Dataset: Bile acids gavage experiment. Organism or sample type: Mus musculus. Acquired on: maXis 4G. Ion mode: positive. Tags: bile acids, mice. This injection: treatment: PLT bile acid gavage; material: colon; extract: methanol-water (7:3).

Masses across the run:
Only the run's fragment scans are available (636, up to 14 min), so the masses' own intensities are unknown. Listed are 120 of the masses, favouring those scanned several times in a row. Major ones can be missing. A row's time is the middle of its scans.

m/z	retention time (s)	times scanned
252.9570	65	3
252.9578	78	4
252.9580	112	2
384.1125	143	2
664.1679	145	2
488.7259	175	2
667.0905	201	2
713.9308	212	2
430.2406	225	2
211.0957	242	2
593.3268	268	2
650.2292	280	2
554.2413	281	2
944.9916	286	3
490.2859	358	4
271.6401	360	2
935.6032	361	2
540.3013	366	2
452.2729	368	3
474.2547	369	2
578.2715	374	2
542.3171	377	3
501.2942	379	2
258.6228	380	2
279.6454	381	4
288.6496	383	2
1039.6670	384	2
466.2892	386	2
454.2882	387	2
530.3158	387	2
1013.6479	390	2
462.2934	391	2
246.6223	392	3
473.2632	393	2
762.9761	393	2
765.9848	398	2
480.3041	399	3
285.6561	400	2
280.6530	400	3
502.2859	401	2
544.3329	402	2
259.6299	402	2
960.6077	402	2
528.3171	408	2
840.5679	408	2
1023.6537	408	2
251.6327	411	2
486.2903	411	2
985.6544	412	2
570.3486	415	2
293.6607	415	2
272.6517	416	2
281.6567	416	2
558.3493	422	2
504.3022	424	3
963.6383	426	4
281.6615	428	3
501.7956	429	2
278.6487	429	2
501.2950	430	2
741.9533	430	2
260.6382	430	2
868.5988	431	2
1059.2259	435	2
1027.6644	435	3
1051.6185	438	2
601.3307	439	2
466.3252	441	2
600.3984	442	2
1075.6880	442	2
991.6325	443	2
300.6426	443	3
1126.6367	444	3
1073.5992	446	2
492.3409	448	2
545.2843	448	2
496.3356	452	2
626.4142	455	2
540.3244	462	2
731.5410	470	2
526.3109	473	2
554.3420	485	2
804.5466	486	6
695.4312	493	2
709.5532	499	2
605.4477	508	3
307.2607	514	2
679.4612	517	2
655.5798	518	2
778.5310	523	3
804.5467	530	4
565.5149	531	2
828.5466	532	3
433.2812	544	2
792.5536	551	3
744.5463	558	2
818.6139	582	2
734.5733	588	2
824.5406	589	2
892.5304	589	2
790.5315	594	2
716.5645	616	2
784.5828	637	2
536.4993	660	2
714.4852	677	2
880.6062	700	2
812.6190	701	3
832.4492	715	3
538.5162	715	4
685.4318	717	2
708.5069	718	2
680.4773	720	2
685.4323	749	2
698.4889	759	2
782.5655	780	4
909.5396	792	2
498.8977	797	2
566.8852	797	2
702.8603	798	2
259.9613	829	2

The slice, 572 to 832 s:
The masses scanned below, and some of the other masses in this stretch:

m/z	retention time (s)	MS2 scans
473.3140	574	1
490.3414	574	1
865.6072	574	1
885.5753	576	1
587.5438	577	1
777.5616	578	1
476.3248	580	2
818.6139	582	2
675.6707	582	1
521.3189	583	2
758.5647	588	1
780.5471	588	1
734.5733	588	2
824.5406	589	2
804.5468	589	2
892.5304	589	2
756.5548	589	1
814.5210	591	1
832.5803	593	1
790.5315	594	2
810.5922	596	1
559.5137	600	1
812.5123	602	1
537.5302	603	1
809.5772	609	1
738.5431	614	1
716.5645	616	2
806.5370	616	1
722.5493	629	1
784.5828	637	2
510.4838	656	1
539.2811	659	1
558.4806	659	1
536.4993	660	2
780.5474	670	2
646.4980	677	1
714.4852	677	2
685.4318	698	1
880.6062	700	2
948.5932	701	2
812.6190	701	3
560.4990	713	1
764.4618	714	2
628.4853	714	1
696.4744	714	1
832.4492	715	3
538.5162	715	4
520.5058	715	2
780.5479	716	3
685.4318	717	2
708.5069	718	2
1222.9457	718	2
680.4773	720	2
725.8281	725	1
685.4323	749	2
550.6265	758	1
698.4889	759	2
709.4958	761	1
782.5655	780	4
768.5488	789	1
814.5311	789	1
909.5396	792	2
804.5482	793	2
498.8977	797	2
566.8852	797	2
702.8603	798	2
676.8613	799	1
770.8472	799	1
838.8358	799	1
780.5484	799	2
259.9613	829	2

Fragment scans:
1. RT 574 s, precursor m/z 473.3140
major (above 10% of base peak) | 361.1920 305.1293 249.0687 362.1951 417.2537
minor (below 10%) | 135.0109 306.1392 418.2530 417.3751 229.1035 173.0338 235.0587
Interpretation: C29H46O3P+; most likely C29H45O3P as [M+H]+. No structure assigned.

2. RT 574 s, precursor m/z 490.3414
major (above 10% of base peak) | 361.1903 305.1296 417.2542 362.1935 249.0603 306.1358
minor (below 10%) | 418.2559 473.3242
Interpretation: Comes out with scan 1, and the two masses fit one molecule, C29H45O3P, as [M+H]+ there and [M+NH4]+ here. That would make the ion C29H49NO3P+.

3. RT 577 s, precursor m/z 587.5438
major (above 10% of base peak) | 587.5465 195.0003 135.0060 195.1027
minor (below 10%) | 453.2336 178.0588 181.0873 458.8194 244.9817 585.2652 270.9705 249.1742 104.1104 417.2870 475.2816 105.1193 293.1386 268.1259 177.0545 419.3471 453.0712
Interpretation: Ion formula probably C36H72N2NaO2+. This ion alone may not settle the call.

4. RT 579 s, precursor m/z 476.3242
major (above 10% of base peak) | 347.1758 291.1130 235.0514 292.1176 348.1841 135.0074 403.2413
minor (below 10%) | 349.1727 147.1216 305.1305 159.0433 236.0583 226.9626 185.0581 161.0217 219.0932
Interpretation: The ion is C28H47NO3P+. This scan alone may not settle the call.

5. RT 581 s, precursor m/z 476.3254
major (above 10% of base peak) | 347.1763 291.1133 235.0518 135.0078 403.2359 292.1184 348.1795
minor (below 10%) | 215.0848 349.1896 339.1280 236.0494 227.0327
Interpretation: Ion formula probably C28H47NO3P+.

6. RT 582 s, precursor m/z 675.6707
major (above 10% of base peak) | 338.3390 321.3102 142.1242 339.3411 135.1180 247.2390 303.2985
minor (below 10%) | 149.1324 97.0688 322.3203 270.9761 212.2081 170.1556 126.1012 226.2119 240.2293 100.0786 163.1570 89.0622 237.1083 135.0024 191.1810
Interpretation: The ion is C44H87N2O2+. This scan alone may not settle the call.

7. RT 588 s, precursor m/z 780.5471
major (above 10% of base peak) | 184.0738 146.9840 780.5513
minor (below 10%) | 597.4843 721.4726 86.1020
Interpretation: Ion formula probably C42H80NNaO8P+. Likely class: Glycerophospholipids.
Peak assignments: 146.9840 C4H4O4P+ | 780.5513 C42H80NNaO8P+ precursor

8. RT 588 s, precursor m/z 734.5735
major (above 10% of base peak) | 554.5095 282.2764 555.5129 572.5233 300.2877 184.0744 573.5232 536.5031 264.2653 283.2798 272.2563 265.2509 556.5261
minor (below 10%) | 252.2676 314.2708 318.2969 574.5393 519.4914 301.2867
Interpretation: The ion is C40H80NO10+. This scan alone may not settle the call.

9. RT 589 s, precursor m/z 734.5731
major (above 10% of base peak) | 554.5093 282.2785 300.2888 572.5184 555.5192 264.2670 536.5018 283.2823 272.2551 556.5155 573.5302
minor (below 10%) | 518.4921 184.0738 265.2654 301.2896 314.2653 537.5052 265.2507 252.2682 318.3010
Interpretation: The ion is C40H80NO10+.

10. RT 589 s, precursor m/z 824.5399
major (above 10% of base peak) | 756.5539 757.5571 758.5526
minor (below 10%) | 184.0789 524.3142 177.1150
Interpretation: Ion formula probably C45H79NO10P+. This scan alone may not settle the call.
Peak assignments: 524.3142 C28H47NO6P+

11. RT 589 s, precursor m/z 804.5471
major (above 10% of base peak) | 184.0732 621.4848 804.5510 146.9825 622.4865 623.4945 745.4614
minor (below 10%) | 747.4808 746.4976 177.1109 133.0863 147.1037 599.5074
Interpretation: Likely the lipid PC 38:7 (C46H78NO8P, [M+H]+).
Peak assignments: 621.4848 C34H70O7P+ (loss of C12H9NO) | 804.5510 C46H79NO8P+ precursor

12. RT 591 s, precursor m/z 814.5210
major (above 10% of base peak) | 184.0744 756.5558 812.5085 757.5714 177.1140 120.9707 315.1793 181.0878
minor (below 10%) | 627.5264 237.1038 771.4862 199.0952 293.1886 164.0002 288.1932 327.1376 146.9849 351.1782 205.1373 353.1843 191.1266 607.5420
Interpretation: Ion formula probably C47H75NO8P+. What was isolated is the M+2 isotope of that ion.

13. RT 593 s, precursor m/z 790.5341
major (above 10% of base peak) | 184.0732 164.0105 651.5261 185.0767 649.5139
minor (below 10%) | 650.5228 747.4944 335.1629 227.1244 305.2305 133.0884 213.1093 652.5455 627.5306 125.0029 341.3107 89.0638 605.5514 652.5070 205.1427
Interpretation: Ion formula probably C45H77NO8P+. This scan alone may not settle the call.
Peak assignments: 164.0105 C4H7NO4P+ | 335.1629 C15H28O6P+ | 605.5514 C39H73O4+ (loss of C6H4NO4P) | 652.5070 C38H71NO5P+ (loss of C7H6O3)

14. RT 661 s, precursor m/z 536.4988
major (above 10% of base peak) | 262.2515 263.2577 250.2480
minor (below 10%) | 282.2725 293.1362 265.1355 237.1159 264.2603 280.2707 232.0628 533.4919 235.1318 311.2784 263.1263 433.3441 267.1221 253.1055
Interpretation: Ion formula probably C34H66NO3+. This scan alone may not settle the call.

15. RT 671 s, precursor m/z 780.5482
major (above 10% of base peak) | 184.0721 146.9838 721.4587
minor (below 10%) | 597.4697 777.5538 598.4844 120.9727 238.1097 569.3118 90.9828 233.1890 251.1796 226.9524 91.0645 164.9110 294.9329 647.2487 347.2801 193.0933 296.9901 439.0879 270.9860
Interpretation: The ion is C44H79NO8P+.

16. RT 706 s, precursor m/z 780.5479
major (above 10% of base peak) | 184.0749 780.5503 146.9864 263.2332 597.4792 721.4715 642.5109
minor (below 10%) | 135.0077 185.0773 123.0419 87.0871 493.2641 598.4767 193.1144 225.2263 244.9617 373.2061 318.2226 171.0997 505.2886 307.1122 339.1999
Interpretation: The ion is C44H79NO8P+.

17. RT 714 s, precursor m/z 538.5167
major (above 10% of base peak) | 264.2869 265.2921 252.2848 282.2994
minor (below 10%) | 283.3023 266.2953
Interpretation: Ion formula probably C34H68NO3+. This scan alone may not settle the call. Some main peaks are unassigned, so the spectrum may be mixed.

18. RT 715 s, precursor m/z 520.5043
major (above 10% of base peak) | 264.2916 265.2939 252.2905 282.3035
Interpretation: The ion is C34H66NO2+. This scan alone may not settle the call. Some main peaks are unassigned, so the spectrum may be mixed.

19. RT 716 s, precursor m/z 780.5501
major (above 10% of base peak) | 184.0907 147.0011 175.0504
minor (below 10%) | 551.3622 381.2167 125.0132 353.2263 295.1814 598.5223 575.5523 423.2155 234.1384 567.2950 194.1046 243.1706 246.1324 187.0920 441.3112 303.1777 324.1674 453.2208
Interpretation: Ion formula probably C44H79NO8P+. This scan alone may not settle the call. Some main peaks are unassigned, so the spectrum may be mixed.

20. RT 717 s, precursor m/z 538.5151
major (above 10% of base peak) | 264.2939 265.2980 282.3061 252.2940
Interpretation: The ion is C34H68NO3+. This scan alone may not settle the call. Some main peaks are unassigned, so the spectrum may be mixed.

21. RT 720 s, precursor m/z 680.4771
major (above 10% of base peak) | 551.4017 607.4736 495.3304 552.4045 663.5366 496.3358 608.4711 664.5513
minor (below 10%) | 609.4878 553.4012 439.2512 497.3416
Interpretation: Ion formula probably C42H67NO4P+. This scan alone may not settle the call.

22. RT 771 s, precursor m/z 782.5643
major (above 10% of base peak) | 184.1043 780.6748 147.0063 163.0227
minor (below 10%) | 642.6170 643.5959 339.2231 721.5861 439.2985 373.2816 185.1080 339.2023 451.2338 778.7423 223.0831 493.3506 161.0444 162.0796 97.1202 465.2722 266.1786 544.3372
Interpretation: Ion formula probably C44H81NO8P+. This scan alone may not settle the call. Some main peaks are unassigned, so the spectrum may be mixed.

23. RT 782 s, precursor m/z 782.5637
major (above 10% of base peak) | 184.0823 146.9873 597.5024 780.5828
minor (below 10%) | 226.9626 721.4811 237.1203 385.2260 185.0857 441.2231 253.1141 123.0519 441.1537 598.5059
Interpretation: Ion formula probably C44H81NO8P+. This scan alone may not settle the call.

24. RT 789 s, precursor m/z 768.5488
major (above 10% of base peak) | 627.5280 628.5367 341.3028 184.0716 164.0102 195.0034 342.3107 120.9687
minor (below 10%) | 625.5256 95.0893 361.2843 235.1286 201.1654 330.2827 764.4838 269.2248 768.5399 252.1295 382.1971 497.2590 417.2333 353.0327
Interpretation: Ion formula probably C43H79NO8P+. Likely class: Glycerophospholipids.
Peak assignments: 120.9687 C2H2O4P+ | 164.0102 C4H7NO4P+

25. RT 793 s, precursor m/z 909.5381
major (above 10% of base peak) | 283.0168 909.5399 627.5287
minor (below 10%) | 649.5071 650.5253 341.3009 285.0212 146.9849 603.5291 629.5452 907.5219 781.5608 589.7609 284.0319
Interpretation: C47H83NaO13P+; most likely C47H83O13P as [M+Na]+. No structure assigned. Likely class: Glycerophospholipids.
Peak assignments: 146.9849 C4H4O4P+ | 909.5399 C47H83NaO13P+ precursor

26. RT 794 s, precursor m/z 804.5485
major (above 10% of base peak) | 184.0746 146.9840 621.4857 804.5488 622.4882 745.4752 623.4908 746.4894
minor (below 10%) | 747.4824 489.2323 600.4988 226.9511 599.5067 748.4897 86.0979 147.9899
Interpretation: The ion is C44H80NNaO8P+.

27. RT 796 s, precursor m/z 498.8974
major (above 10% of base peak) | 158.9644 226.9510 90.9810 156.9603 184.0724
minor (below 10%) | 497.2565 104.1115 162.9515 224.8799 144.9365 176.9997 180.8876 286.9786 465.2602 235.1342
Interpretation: Likely salt cluster ion.

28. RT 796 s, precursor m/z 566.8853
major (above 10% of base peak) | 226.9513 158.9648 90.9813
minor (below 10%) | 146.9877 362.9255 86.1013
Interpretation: Likely salt cluster ion.

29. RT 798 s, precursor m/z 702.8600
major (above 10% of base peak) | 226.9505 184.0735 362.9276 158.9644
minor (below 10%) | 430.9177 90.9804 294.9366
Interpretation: Likely salt cluster ion. This scan alone may not settle the call.

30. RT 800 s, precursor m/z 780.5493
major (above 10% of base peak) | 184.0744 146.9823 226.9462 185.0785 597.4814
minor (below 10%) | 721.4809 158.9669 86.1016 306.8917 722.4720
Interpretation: C44H79NO8P+; most likely C44H78NO8P as [M+H]+. No structure assigned. Likely class: Glycerophospholipids. This scan alone may not settle the call.
Peak assignments: 721.4809 C41H70O8P+ (loss of C3H9N)

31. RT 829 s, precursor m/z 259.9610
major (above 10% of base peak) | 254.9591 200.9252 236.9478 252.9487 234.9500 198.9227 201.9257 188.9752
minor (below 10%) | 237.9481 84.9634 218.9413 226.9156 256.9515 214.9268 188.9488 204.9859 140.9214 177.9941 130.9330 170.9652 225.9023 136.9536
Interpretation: Likely inorganic or metal-containing ion.

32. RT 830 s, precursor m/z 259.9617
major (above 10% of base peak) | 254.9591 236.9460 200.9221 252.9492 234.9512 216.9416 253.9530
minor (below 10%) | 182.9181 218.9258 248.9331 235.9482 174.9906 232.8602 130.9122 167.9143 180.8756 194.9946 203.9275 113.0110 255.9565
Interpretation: Likely inorganic or metal-containing ion.

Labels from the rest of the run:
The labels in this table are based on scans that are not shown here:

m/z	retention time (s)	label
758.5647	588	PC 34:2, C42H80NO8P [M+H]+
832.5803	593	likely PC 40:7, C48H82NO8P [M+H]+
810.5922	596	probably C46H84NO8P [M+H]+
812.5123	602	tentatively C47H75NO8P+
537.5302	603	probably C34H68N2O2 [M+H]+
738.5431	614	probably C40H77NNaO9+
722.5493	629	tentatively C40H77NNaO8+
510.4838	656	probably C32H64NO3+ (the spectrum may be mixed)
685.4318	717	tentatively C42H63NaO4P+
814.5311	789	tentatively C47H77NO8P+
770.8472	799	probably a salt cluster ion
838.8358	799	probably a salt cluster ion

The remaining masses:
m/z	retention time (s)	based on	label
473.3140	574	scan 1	probably C29H45O3P [M+H]+
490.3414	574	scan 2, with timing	probably [M+NH4]+ of the molecule that gives 473.3140 (C29H45O3P)
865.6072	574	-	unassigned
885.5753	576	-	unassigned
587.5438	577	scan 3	tentatively C36H72N2NaO2+
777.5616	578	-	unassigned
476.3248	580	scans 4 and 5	probably C28H47NO3P+
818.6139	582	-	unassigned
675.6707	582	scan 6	probably C44H87N2O2+
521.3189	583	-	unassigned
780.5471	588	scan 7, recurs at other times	tentatively C42H80NNaO8P+ (perhaps background, or a peak's tail)
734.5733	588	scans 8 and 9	probably C40H80NO10+
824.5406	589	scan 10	tentatively C45H79NO10P+
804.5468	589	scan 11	likely PC 38:7, C46H78NO8P [M+H]+
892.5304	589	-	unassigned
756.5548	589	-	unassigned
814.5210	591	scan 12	perhaps an isotope peak of C47H75NO8P+
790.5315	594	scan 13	tentatively C45H77NO8P+
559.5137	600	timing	probably [M+Na]+ of the molecule that gives 537.5302 (C34H68N2O2)
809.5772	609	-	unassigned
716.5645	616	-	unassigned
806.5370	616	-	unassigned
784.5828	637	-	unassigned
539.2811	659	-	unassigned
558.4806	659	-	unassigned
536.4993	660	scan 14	tentatively C34H66NO3+
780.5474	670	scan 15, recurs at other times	probably C44H79NO8P+ (perhaps background, or a peak's tail)
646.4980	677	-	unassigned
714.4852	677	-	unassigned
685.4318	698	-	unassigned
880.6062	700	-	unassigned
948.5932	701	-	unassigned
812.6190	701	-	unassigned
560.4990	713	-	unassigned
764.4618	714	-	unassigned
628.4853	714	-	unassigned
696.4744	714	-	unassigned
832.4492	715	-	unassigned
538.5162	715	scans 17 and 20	tentatively C34H68NO3+ (the spectrum may be mixed)
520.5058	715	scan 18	probably C34H66NO2+ (the spectrum may be mixed)
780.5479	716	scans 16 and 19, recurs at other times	probably C44H79NO8P+ (perhaps background, or a peak's tail)
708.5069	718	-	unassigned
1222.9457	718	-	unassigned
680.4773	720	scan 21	tentatively C42H67NO4P+
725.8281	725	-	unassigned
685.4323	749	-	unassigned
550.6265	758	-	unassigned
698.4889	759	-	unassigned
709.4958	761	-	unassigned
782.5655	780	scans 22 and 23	tentatively C44H81NO8P+ (the spectrum may be mixed)
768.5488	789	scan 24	tentatively C43H79NO8P+
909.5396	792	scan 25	probably C47H83O13P [M+Na]+
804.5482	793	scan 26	probably C44H80NNaO8P+
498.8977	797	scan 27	probably a salt cluster ion
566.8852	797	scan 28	probably a salt cluster ion
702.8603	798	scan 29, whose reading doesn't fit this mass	unassigned
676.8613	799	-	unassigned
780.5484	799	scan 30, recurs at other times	probably C44H78NO8P [M+H]+ (perhaps background, or a peak's tail)
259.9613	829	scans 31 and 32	probably an inorganic or metal-containing ion

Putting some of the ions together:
- At 574 s, 2 masses probably come from one molecule, C29H45O3P: 473.3140 [M+H]+ and 490.3414 [M+NH4]+.
- At 603 s, 2 masses probably come from one molecule, C34H68N2O2: 537.5302 [M+H]+ and 559.5137 [M+Na]+.